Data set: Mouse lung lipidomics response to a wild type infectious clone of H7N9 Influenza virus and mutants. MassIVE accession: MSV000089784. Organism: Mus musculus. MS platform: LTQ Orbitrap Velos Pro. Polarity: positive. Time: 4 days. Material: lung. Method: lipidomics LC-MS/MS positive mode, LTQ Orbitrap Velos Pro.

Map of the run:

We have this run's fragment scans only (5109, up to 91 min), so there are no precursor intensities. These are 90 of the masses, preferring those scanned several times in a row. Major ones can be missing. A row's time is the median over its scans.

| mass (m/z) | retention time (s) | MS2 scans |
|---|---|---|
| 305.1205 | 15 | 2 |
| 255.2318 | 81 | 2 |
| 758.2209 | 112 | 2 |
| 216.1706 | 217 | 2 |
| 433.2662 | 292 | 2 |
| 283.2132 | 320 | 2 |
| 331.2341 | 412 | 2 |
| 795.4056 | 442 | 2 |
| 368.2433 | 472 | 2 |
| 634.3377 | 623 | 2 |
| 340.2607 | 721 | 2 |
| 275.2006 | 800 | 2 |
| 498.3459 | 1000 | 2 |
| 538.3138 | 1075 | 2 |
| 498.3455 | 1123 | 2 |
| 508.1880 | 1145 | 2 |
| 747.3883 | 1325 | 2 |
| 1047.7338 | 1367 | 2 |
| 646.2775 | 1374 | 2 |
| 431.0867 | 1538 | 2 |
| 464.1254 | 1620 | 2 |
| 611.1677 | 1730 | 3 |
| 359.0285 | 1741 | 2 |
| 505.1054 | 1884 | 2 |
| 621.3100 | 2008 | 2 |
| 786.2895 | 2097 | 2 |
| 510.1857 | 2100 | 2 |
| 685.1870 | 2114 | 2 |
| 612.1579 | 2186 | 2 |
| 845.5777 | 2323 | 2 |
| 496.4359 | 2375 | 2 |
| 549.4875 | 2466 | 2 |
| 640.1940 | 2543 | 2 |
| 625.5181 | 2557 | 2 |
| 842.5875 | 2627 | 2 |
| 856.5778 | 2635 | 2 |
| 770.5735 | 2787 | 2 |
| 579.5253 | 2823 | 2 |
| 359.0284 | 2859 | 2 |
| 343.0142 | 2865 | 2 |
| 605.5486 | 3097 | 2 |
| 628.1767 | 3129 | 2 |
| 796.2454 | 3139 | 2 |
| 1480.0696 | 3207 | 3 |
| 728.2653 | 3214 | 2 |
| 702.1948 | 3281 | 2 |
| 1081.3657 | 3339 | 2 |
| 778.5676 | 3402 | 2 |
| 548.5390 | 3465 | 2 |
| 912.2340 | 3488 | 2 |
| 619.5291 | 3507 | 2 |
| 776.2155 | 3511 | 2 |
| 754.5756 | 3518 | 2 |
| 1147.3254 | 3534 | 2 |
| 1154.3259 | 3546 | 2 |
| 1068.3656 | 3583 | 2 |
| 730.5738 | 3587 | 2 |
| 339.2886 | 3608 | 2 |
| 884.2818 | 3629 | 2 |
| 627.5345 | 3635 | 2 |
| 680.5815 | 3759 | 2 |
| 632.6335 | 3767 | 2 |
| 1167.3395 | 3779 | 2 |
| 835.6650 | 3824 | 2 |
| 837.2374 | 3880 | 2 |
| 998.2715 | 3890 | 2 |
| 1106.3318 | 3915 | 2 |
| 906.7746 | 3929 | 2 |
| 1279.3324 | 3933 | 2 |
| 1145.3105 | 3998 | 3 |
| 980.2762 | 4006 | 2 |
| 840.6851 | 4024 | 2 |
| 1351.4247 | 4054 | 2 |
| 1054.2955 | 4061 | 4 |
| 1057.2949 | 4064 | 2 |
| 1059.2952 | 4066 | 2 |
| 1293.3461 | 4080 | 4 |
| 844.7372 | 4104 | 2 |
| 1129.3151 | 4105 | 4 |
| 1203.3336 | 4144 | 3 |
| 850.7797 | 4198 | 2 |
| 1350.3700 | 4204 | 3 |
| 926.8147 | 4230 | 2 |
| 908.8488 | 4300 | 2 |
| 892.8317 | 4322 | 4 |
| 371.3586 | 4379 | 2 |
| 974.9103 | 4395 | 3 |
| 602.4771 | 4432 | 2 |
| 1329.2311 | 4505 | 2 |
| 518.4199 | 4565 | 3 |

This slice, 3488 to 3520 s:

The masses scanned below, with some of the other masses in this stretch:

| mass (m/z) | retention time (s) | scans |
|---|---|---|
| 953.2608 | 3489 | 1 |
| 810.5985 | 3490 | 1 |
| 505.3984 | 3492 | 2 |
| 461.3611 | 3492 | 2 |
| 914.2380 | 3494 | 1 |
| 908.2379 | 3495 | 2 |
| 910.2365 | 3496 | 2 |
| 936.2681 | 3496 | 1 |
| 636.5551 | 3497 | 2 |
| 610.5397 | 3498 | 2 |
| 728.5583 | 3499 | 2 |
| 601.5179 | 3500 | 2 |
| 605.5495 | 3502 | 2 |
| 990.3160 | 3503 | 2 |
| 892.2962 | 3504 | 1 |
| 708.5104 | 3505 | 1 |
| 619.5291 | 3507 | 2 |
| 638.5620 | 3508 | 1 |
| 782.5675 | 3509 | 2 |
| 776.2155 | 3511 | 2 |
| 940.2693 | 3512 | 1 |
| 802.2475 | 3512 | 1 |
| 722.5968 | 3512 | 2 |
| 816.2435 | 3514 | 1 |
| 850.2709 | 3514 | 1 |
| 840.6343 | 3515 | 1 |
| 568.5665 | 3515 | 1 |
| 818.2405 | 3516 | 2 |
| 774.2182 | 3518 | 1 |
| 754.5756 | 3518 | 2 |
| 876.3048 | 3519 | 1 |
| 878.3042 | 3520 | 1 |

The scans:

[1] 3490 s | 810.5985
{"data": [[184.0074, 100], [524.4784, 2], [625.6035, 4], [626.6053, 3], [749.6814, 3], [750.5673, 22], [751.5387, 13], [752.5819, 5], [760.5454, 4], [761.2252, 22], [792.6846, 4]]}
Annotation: Tentative composition C46H85NO8P+. Likely class: Glycerophospholipids.

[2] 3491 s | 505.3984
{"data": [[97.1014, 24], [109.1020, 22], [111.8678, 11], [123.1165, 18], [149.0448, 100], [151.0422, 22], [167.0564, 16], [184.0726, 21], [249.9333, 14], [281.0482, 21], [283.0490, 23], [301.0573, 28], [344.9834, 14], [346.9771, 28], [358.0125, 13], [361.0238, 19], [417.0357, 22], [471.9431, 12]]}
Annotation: Low-mass fragments fit 167.0564 C6H7N4O2+, 149.0448 C5H9O5+, 123.1165 C9H15+, 97.1014 C7H13+.

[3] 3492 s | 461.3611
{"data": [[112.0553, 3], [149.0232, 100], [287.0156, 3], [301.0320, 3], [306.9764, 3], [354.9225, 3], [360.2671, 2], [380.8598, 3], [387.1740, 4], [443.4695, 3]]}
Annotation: Tentative composition C29H49O4+.
Possible structures for C29H48O4 [M+H]+ (probability):
  1-O-decyl 2-O-undecyl benzene-1,2-dicarboxylate, CCCCCCCCCCCOC(=O)c1ccccc1C(=O)OCCCCCCCCCC, p=0.16
  1-O-decyl 2-O-(9-methyldecyl) benzene-1,2-dicarboxylate, CCCCCCCCCCOC(=O)c1ccccc1C(=O)OCCCCCCCCC(C)C, p=0.05
  1-O-hexadecyl 2-O-(3-methylbutyl) benzene-1,2-dicarboxylate, CCCCCCCCCCCCCCCCOC(=O)c1ccccc1C(=O)OCCC(C)C, p=0.04
  2-O-(8-methylnonyl) 1-O-undecyl benzene-1,2-dicarboxylate, CCCCCCCCCCCOC(=O)c1ccccc1C(=O)OCCCCCCCC(C)C, p=0.03
  something else, p=0.72
Peaks:
  149.0232 C8H5O3+

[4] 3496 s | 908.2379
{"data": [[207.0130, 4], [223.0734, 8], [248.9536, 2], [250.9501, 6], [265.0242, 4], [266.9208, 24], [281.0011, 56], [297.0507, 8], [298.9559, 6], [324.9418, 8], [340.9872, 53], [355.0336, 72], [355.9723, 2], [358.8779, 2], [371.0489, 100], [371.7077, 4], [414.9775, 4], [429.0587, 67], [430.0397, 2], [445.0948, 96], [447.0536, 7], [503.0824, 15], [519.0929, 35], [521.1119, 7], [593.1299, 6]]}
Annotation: Likely siloxane background ion. This scan alone may not settle the call.

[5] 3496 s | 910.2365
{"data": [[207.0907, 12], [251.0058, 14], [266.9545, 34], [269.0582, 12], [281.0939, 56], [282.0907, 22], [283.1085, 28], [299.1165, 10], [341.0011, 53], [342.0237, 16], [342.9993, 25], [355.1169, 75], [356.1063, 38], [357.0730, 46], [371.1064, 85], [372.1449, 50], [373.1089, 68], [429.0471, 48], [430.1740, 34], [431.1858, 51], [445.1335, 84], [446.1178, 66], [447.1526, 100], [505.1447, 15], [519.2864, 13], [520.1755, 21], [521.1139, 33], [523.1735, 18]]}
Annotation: Likely siloxane background ion. This scan alone may not settle the call.

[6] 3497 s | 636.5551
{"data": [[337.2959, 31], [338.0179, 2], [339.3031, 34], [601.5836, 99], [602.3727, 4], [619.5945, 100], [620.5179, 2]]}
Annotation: Likely inorganic or metal-containing ion.

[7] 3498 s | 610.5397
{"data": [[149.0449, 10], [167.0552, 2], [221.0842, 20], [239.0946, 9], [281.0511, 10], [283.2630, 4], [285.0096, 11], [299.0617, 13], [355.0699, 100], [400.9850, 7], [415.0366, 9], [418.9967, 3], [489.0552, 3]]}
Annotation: Likely siloxane background ion.

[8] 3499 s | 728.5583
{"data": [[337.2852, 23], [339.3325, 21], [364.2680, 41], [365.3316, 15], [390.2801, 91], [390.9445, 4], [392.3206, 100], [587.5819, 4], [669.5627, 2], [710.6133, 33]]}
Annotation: Tentative composition C41H79NO7P+. This scan alone may not settle the call.
Peaks:
  390.2801 C27H36NO+

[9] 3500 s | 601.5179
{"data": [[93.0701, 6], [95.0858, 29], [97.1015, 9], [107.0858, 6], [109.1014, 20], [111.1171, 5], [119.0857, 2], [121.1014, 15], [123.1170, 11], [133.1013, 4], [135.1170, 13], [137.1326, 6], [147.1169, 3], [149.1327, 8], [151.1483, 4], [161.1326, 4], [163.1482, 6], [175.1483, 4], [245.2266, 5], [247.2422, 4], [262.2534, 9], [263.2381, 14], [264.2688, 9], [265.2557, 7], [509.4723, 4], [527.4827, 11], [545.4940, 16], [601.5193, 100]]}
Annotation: Tentative composition C39H69O4+.
Peaks:
  601.5193 precursor
  545.4940 C36H65O3+
  527.4827 C36H63O2+
  509.4723 C36H61O+
  263.2381 C18H31O+
  247.2422 C18H31+
  245.2266 C18H29+
  175.1483 C13H19+
  163.1482 C12H19+
  161.1326 C12H17+
  151.1483 C11H19+
  149.1327 C11H17+
  147.1169 C11H15+
  137.1326 C10H17+
  135.1170 C10H15+
  133.1013 C10H13+
  123.1170 C9H15+
  121.1014 C9H13+
  119.0857 C9H11+
  111.1171 C8H15+
  109.1014 C8H13+
  107.0858 C8H11+
  97.1015 C7H13+
  95.0858 C7H11+
  93.0701 C7H9+

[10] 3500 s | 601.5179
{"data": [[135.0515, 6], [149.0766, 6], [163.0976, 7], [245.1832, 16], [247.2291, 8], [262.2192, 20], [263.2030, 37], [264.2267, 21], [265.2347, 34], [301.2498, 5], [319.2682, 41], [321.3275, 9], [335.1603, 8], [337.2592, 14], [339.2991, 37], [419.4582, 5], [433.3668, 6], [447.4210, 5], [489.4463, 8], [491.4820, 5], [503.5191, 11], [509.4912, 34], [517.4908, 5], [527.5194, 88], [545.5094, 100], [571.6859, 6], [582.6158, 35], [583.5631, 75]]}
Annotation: Tentative composition C39H69O4+. This scan alone may not settle the call. Some main peaks are unassigned, so the spectrum may be mixed.

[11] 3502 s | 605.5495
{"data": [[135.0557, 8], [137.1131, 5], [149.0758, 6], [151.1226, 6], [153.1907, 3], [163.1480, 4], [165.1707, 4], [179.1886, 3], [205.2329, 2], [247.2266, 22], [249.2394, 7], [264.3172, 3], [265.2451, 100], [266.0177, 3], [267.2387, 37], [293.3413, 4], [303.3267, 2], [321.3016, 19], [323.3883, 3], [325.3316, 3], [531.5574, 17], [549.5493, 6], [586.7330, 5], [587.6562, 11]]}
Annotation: Ion formula C39H73O4+; adduct and structure open. This scan alone may not settle the call.

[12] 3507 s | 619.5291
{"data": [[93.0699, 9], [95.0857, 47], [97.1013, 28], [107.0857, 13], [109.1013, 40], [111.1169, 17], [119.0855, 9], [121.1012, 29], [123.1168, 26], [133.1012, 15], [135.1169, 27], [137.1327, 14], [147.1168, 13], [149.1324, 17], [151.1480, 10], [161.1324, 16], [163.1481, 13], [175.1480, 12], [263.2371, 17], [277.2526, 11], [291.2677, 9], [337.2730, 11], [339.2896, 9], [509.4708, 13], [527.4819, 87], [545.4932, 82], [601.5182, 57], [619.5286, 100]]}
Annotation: Ion C39H71O5+, likely [M+H]+ of C39H70O5; structure open.
Peaks:
  619.5286 precursor
  601.5182 C39H69O4+
  545.4932 C36H65O3+
  527.4819 C36H63O2+
  509.4708 C36H61O+
  339.2896 C21H39O3+
  337.2730 C21H37O3+
  291.2677 C20H35O+
  277.2526 C19H33O+
  263.2371 C18H31O+
  175.1480 C13H19+
  163.1481 C12H19+
  161.1324 C12H17+
  151.1480 C11H19+
  149.1324 C11H17+
  147.1168 C11H15+
  137.1327 C10H17+
  135.1169 C10H15+
  133.1012 C10H13+
  123.1168 C9H15+
  121.1012 C9H13+
  119.0855 C9H11+
  111.1169 C8H15+
  109.1013 C8H13+
  107.0857 C8H11+
  97.1013 C7H13+
  95.0857 C7H11+
  93.0699 C7H9+

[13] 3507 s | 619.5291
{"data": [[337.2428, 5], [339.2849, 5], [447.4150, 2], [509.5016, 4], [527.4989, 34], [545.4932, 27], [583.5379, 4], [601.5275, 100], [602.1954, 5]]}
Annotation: Tentative composition C39H71O5+.

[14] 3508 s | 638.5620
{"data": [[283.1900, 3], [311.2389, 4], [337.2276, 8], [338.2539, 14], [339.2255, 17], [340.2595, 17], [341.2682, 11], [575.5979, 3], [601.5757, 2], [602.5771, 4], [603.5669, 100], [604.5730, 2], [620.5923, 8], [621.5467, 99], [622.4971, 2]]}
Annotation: Likely inorganic or metal-containing ion. This scan alone may not settle the call.

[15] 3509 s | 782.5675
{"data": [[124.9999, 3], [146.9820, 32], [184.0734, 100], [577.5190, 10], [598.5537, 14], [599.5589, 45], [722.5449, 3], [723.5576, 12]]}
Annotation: Tentative composition C44H81NO8P+. This scan alone may not settle the call.
Peaks:
  723.5576 C42H78NO6P+•
  599.5589 C37H75O5+
  577.5190 C37H69O4+
  184.0734 C5H15NO4P+

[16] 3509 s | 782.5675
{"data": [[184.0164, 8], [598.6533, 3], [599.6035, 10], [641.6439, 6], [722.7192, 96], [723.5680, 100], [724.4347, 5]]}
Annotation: Tentative composition C44H81NO8P+.

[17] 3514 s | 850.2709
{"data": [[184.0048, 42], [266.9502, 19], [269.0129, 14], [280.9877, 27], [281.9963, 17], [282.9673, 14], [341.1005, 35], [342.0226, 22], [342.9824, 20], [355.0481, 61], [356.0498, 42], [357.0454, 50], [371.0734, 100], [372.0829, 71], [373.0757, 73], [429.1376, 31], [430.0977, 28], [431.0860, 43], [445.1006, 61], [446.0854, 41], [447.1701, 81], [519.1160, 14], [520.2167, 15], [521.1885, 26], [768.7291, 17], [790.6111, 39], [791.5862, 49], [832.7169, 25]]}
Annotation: Likely siloxane background ion. This scan alone may not settle the call.

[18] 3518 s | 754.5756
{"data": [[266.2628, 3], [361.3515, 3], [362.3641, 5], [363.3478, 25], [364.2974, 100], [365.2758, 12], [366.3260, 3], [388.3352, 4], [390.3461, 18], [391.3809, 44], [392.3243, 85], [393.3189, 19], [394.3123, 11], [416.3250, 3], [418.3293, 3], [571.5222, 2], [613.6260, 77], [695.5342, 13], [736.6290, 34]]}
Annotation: Ion formula C43H81NO7P+; adduct and structure open. This scan alone may not settle the call.

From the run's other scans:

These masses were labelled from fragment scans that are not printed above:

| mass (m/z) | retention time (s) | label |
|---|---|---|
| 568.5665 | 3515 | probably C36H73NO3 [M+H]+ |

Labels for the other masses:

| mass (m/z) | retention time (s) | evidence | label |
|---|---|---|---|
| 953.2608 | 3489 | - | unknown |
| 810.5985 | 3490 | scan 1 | tentatively C46H85NO8P+ |
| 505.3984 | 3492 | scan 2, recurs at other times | unknown (perhaps background, or a peak's tail) |
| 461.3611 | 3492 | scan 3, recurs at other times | tentatively C29H49O4+ (perhaps background, or a peak's tail) |
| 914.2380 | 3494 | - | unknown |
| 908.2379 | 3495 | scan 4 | probably a siloxane background ion |
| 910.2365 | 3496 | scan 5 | probably a siloxane background ion |
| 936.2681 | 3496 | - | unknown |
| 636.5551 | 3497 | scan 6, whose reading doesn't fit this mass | unknown |
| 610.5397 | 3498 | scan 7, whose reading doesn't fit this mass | unknown |
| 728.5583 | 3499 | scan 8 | tentatively C41H79NO7P+ |
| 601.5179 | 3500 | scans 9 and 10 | tentatively C39H69O4+ |
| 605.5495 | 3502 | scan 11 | probably C39H73O4+ |
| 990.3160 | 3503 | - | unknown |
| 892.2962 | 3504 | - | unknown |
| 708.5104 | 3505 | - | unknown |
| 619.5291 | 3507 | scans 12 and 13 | probably C39H70O5 [M+H]+ |
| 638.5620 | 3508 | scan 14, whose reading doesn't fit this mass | unknown |
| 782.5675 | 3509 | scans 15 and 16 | tentatively C44H81NO8P+ |
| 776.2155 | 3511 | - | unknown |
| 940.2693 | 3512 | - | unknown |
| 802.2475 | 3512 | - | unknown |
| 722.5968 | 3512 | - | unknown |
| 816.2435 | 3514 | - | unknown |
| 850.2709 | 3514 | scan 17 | probably a siloxane background ion |
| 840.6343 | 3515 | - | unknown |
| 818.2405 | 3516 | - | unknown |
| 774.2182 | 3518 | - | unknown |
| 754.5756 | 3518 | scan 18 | probably C43H81NO7P+ |
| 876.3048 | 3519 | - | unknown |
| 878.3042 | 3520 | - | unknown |